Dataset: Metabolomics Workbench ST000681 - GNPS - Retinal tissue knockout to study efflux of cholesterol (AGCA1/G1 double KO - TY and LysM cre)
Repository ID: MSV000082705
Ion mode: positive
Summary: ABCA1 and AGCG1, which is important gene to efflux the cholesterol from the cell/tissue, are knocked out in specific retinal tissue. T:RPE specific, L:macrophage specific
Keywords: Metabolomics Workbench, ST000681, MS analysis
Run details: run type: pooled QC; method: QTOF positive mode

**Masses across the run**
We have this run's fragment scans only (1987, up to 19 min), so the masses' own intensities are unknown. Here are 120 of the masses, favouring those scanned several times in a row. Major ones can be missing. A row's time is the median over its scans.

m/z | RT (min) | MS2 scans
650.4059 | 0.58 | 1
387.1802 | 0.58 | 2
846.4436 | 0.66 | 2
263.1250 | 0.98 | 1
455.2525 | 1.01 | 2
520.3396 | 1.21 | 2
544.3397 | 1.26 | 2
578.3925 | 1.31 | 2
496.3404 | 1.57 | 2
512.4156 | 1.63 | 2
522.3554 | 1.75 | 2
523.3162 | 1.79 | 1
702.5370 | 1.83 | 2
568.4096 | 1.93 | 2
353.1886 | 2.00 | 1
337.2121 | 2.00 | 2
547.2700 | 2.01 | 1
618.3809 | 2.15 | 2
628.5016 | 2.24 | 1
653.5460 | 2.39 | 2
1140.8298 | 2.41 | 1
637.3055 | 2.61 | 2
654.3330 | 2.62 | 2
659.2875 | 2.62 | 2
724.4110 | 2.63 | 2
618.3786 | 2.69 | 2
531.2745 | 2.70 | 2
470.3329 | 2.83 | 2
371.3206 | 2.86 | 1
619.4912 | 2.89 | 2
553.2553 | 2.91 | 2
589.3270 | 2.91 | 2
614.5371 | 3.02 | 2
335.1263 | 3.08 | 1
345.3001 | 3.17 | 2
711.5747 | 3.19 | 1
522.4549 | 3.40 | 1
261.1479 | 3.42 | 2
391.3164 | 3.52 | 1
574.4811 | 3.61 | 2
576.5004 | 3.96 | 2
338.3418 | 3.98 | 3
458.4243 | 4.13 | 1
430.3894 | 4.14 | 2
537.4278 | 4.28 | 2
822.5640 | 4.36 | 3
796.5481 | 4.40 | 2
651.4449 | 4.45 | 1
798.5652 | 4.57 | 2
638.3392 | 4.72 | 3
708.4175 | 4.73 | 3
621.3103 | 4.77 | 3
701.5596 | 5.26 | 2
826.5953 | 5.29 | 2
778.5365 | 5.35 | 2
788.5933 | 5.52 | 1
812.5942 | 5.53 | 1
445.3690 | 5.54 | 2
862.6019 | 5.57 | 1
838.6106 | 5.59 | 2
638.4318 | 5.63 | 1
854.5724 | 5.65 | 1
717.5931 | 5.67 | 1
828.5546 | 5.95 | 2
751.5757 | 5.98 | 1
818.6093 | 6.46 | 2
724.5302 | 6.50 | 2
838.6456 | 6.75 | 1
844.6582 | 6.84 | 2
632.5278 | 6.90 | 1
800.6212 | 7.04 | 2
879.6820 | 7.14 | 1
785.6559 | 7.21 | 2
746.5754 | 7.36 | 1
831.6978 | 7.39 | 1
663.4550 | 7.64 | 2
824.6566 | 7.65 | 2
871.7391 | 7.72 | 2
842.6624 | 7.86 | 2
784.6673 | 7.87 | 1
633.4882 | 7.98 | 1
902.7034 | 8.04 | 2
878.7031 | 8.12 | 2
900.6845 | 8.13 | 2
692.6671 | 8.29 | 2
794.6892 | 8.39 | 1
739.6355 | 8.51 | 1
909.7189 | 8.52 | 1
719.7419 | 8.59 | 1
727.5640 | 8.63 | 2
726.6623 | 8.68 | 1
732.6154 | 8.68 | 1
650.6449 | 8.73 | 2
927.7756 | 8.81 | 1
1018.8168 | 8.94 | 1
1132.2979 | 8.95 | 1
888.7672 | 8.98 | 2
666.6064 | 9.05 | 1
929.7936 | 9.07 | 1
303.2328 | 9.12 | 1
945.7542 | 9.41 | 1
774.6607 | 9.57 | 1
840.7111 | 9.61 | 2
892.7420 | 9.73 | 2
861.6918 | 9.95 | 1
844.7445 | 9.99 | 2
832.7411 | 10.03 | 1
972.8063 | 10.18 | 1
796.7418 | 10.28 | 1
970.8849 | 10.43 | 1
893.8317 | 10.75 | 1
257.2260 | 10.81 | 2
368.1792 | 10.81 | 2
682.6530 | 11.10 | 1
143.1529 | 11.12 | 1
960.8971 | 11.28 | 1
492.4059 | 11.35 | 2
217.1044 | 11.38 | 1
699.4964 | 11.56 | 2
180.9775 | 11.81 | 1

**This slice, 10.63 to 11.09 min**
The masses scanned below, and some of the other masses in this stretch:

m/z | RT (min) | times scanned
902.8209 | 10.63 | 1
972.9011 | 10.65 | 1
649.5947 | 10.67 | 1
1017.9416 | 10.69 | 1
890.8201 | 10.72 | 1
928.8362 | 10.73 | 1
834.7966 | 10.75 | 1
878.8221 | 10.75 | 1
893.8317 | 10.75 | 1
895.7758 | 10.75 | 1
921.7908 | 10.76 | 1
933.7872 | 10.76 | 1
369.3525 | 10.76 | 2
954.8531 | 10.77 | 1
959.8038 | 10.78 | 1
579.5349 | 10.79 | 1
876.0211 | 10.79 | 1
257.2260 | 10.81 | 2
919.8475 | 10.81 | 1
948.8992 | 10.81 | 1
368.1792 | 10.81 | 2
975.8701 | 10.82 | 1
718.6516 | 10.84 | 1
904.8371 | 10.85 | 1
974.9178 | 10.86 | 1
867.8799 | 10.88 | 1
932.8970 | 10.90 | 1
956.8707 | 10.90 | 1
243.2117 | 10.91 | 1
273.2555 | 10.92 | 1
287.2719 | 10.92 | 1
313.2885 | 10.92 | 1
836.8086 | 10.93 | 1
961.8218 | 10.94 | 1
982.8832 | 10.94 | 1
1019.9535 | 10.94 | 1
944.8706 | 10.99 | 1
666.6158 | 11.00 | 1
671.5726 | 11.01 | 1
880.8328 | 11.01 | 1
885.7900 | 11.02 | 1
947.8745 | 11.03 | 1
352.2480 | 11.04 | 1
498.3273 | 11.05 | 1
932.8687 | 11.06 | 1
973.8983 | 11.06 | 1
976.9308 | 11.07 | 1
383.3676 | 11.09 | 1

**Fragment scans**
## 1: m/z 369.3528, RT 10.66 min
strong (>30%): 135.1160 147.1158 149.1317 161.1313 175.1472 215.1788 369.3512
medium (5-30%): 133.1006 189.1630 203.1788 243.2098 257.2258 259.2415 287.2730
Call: The ion is C27H45+. Confidence 1.00.

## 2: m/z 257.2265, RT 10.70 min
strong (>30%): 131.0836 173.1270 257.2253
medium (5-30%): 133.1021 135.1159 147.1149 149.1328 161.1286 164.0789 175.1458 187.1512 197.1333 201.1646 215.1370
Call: Fragments with one fitting formula: 149.1328 C11H17+, 133.1021 C10H13+. No confident formula. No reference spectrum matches.

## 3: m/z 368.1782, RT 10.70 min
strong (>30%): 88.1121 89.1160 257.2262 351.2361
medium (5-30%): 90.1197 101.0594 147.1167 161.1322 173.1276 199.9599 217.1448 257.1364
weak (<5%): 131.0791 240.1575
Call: Fragments with one fitting formula: 161.1322 C12H17+, 147.1167 C11H15+, 88.1121 C5H14N+. No confident formula. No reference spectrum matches.

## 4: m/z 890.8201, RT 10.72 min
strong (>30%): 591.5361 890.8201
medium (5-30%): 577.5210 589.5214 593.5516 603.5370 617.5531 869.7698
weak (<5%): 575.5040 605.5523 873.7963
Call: Fragments: 617.5531 C40H73O4+, 603.5370 C39H71O4+, 591.5361 C38H71O4+, 589.5214 C38H69O4+. Level 3: TG 53:2 | C56H104O6 | [M+NH4]+.

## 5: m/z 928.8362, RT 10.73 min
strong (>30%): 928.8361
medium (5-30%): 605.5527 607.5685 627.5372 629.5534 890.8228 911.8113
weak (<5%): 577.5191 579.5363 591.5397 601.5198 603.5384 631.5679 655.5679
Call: Assigned ions: 911.8113 C59H107O6+, 629.5534 C41H73O4+, 627.5372 C41H71O4+, 605.5527 C39H73O4+. The ion is C59H110NO6+. Confidence 1.00.

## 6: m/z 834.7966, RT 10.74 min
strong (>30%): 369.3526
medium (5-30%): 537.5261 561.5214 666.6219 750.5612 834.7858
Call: Best ion formula, uncertain: C53H104NO5+.

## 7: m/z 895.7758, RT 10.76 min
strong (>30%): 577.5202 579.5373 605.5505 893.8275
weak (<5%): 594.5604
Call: Appears at about the same time as scan 4, and the two masses fit one molecule, C56H104O6, as [M+NH4]+ there and [M+Na]+ here. So this ion is probably C56H104NaO6+.

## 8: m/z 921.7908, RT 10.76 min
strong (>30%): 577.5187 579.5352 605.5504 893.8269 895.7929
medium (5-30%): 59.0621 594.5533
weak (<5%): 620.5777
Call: The ion is C58H106NaO6+. Another ion of the same compound would help confirm this.

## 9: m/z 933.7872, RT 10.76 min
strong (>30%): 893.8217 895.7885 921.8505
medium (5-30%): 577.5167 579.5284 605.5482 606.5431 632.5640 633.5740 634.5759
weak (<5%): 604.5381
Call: The ion is C59H106NaO6+. Another ion of the same compound would help confirm this.

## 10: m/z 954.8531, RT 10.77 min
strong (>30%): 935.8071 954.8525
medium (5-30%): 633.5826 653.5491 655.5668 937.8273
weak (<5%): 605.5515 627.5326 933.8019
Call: Neutral losses: NH3 to 937.8273. Fragments: 937.8273 C61H109O6+, 653.5491 C43H73O4+, 633.5826 C41H77O4+. The ion is C61H112NO6+.

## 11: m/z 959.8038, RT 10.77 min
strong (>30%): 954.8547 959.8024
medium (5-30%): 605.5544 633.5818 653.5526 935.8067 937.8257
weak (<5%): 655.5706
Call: Best ion formula, uncertain: C61H108NaO6+.

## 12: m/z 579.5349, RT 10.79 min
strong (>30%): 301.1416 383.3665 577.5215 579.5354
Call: Tentative formulas, best first: C37H71O4+, score 0.55. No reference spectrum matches.

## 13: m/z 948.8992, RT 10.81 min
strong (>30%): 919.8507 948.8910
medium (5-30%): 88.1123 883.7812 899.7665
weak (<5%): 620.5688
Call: Best ion formula, uncertain: C60H118NO6+. Confidence 0.79.

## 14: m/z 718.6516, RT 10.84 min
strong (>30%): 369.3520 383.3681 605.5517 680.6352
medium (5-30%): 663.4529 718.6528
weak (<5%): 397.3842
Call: The ion is C49H84NO2+. Confidence 0.95.

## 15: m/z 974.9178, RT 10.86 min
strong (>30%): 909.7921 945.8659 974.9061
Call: Best ion formula, uncertain: C62H120NO6+. This scan alone may not settle the call. Some main peaks are unassigned, so the spectrum may be mixed.

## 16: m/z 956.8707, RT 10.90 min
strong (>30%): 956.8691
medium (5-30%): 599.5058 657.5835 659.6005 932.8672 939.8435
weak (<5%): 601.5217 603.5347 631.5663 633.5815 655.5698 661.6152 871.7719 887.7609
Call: The ion is C61H114NO6+. Confidence 1.00.

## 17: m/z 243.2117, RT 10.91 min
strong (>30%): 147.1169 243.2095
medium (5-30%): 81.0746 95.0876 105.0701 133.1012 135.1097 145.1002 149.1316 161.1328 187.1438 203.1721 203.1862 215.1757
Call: Best ion formula, uncertain: C18H27+. Confidence 0.79.

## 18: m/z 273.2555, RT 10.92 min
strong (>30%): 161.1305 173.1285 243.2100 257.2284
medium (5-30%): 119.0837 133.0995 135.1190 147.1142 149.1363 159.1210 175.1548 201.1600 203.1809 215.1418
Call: No confident formula. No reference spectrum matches.

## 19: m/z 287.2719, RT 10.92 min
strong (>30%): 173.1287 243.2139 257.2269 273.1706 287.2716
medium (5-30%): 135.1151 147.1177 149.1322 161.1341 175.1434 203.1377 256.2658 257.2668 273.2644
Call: Fragments with one fitting formula: 149.1322 C11H17+, 147.1177 C11H15+. No confident formula. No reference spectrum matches.

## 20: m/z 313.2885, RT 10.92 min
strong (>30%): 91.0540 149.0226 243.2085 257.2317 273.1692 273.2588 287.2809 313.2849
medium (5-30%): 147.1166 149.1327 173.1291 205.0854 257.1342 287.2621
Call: Fragments with one fitting formula: 149.1327 C11H17+, 147.1166 C11H15+, 91.0540 C7H7+. Possible markers: 91.0540 (benzyl or tropylium). No confident formula. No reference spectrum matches.

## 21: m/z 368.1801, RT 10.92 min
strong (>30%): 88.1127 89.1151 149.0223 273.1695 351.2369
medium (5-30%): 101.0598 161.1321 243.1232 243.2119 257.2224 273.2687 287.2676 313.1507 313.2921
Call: Fragments with one fitting formula: 161.1321 C12H17+, 88.1127 C5H14N+. No confident formula. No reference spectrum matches.

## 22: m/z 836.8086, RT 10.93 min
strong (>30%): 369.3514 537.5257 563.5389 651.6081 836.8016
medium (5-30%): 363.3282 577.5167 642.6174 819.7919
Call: Best ion formula, uncertain: C53H106NO5+.

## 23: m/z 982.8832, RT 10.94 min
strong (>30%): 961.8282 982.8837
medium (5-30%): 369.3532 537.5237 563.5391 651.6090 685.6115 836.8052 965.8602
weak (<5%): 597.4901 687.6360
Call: The ion is C63H116NO6+.

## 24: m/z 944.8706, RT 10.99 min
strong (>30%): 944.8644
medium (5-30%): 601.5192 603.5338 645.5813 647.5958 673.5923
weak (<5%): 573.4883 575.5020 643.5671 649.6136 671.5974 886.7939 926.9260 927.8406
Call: Level 3: TG 57:3 | C60H110O6 | [M+NH4]+.

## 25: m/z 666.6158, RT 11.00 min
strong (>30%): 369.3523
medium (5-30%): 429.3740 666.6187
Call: Best ion formula, uncertain: C45H80NO2+. This scan alone may not settle the call. Confidence 0.50.

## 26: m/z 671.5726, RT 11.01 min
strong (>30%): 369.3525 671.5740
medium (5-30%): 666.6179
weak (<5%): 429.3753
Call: Tentatively the lipid CE 18:2 (C45H76O2, [M+Na]+). Another ion of the same compound would help confirm this. Confidence 0.60.

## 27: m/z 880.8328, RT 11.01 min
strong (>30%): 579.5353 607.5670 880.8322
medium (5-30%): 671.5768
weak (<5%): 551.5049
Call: Assigned ions: 607.5670 C39H75O4+, 579.5353 C37H71O4+, 551.5049 C35H67O4+. triacylglycerol; TG 52:0; C55H106O6; [M+NH4]+.

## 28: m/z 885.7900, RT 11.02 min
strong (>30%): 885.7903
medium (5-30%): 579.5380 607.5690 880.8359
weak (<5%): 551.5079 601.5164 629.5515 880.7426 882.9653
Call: Appears at about the same time as scan 27, and the two masses fit one molecule, C55H106O6, as [M+NH4]+ there and [M+Na]+ here. So this ion is probably C55H106NaO6+.

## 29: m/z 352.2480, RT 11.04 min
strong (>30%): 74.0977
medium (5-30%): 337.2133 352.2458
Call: The ion is C20H34NO4+. This scan alone may not settle the call.

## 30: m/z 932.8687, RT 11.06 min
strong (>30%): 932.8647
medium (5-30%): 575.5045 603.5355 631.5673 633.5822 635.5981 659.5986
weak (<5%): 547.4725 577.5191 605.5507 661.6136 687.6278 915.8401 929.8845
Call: [M+NH4]+ of TG 56:2, C59H110O6 (rule-based lipid annotation).

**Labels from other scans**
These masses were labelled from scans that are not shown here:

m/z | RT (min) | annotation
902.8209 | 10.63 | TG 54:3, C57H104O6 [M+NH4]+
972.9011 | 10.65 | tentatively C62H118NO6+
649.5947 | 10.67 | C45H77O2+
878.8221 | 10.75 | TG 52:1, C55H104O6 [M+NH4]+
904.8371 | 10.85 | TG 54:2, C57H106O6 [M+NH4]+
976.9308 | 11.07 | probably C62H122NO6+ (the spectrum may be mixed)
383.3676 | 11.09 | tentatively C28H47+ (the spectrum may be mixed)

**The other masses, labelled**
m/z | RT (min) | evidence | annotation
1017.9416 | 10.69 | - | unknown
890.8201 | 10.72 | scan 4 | TG 53:2, C56H104O6 [M+NH4]+
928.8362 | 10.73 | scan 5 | C59H110NO6+
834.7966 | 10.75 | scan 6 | tentatively C53H104NO5+
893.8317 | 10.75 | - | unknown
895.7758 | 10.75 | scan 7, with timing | probably [M+Na]+ of the molecule that gives 890.8201 (TG 53:2)
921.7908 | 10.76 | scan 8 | probably C58H106NaO6+
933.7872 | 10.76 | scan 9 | probably C59H106NaO6+
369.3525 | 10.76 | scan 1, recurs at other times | C27H45+ (perhaps background, or a peak's tail)
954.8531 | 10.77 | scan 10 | probably C61H112NO6+
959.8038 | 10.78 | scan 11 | tentatively C61H108NaO6+
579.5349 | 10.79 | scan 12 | unknown
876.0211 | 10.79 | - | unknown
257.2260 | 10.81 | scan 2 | unknown
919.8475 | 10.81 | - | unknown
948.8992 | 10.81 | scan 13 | tentatively C60H118NO6+
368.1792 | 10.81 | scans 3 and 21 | unknown
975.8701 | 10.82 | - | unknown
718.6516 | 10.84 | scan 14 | C49H84NO2+
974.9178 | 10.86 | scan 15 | tentatively C62H120NO6+ (the spectrum may be mixed)
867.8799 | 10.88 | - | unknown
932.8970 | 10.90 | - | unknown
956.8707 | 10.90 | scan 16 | C61H114NO6+
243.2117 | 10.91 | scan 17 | tentatively C18H27+
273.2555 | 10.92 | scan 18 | unknown
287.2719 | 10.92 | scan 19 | unknown
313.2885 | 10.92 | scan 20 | unknown
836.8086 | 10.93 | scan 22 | tentatively C53H106NO5+
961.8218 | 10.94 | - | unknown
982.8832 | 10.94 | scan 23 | probably C63H116NO6+
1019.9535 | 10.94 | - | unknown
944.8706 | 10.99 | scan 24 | TG 57:3, C60H110O6 [M+NH4]+
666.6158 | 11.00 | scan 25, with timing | probably [M+NH4]+ of the molecule that gives 671.5726 (tentatively CE 18:2)
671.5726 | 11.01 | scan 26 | tentatively CE 18:2, C45H76O2 [M+Na]+
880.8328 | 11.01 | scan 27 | TG 52:0, C55H106O6 [M+NH4]+
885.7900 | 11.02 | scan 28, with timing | probably [M+Na]+ of the molecule that gives 880.8328 (TG 52:0)
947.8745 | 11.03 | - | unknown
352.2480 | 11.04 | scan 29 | probably C20H34NO4+
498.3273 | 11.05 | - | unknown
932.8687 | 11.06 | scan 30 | TG 56:2, C59H110O6 [M+NH4]+
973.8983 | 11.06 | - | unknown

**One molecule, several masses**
- At 10.72 min, 2 masses probably come from one molecule, TG 53:2 (C56H104O6): 890.8201 [M+NH4]+ and 895.7758 [M+Na]+.
- At 11.01 min, 2 masses probably come from one molecule, tentatively CE 18:2 (C45H76O2): 671.5726 [M+Na]+ and 666.6158 [M+NH4]+.
- At 11.01 min, 2 masses probably come from one molecule, TG 52:0 (C55H106O6): 880.8328 [M+NH4]+ and 885.7900 [M+Na]+.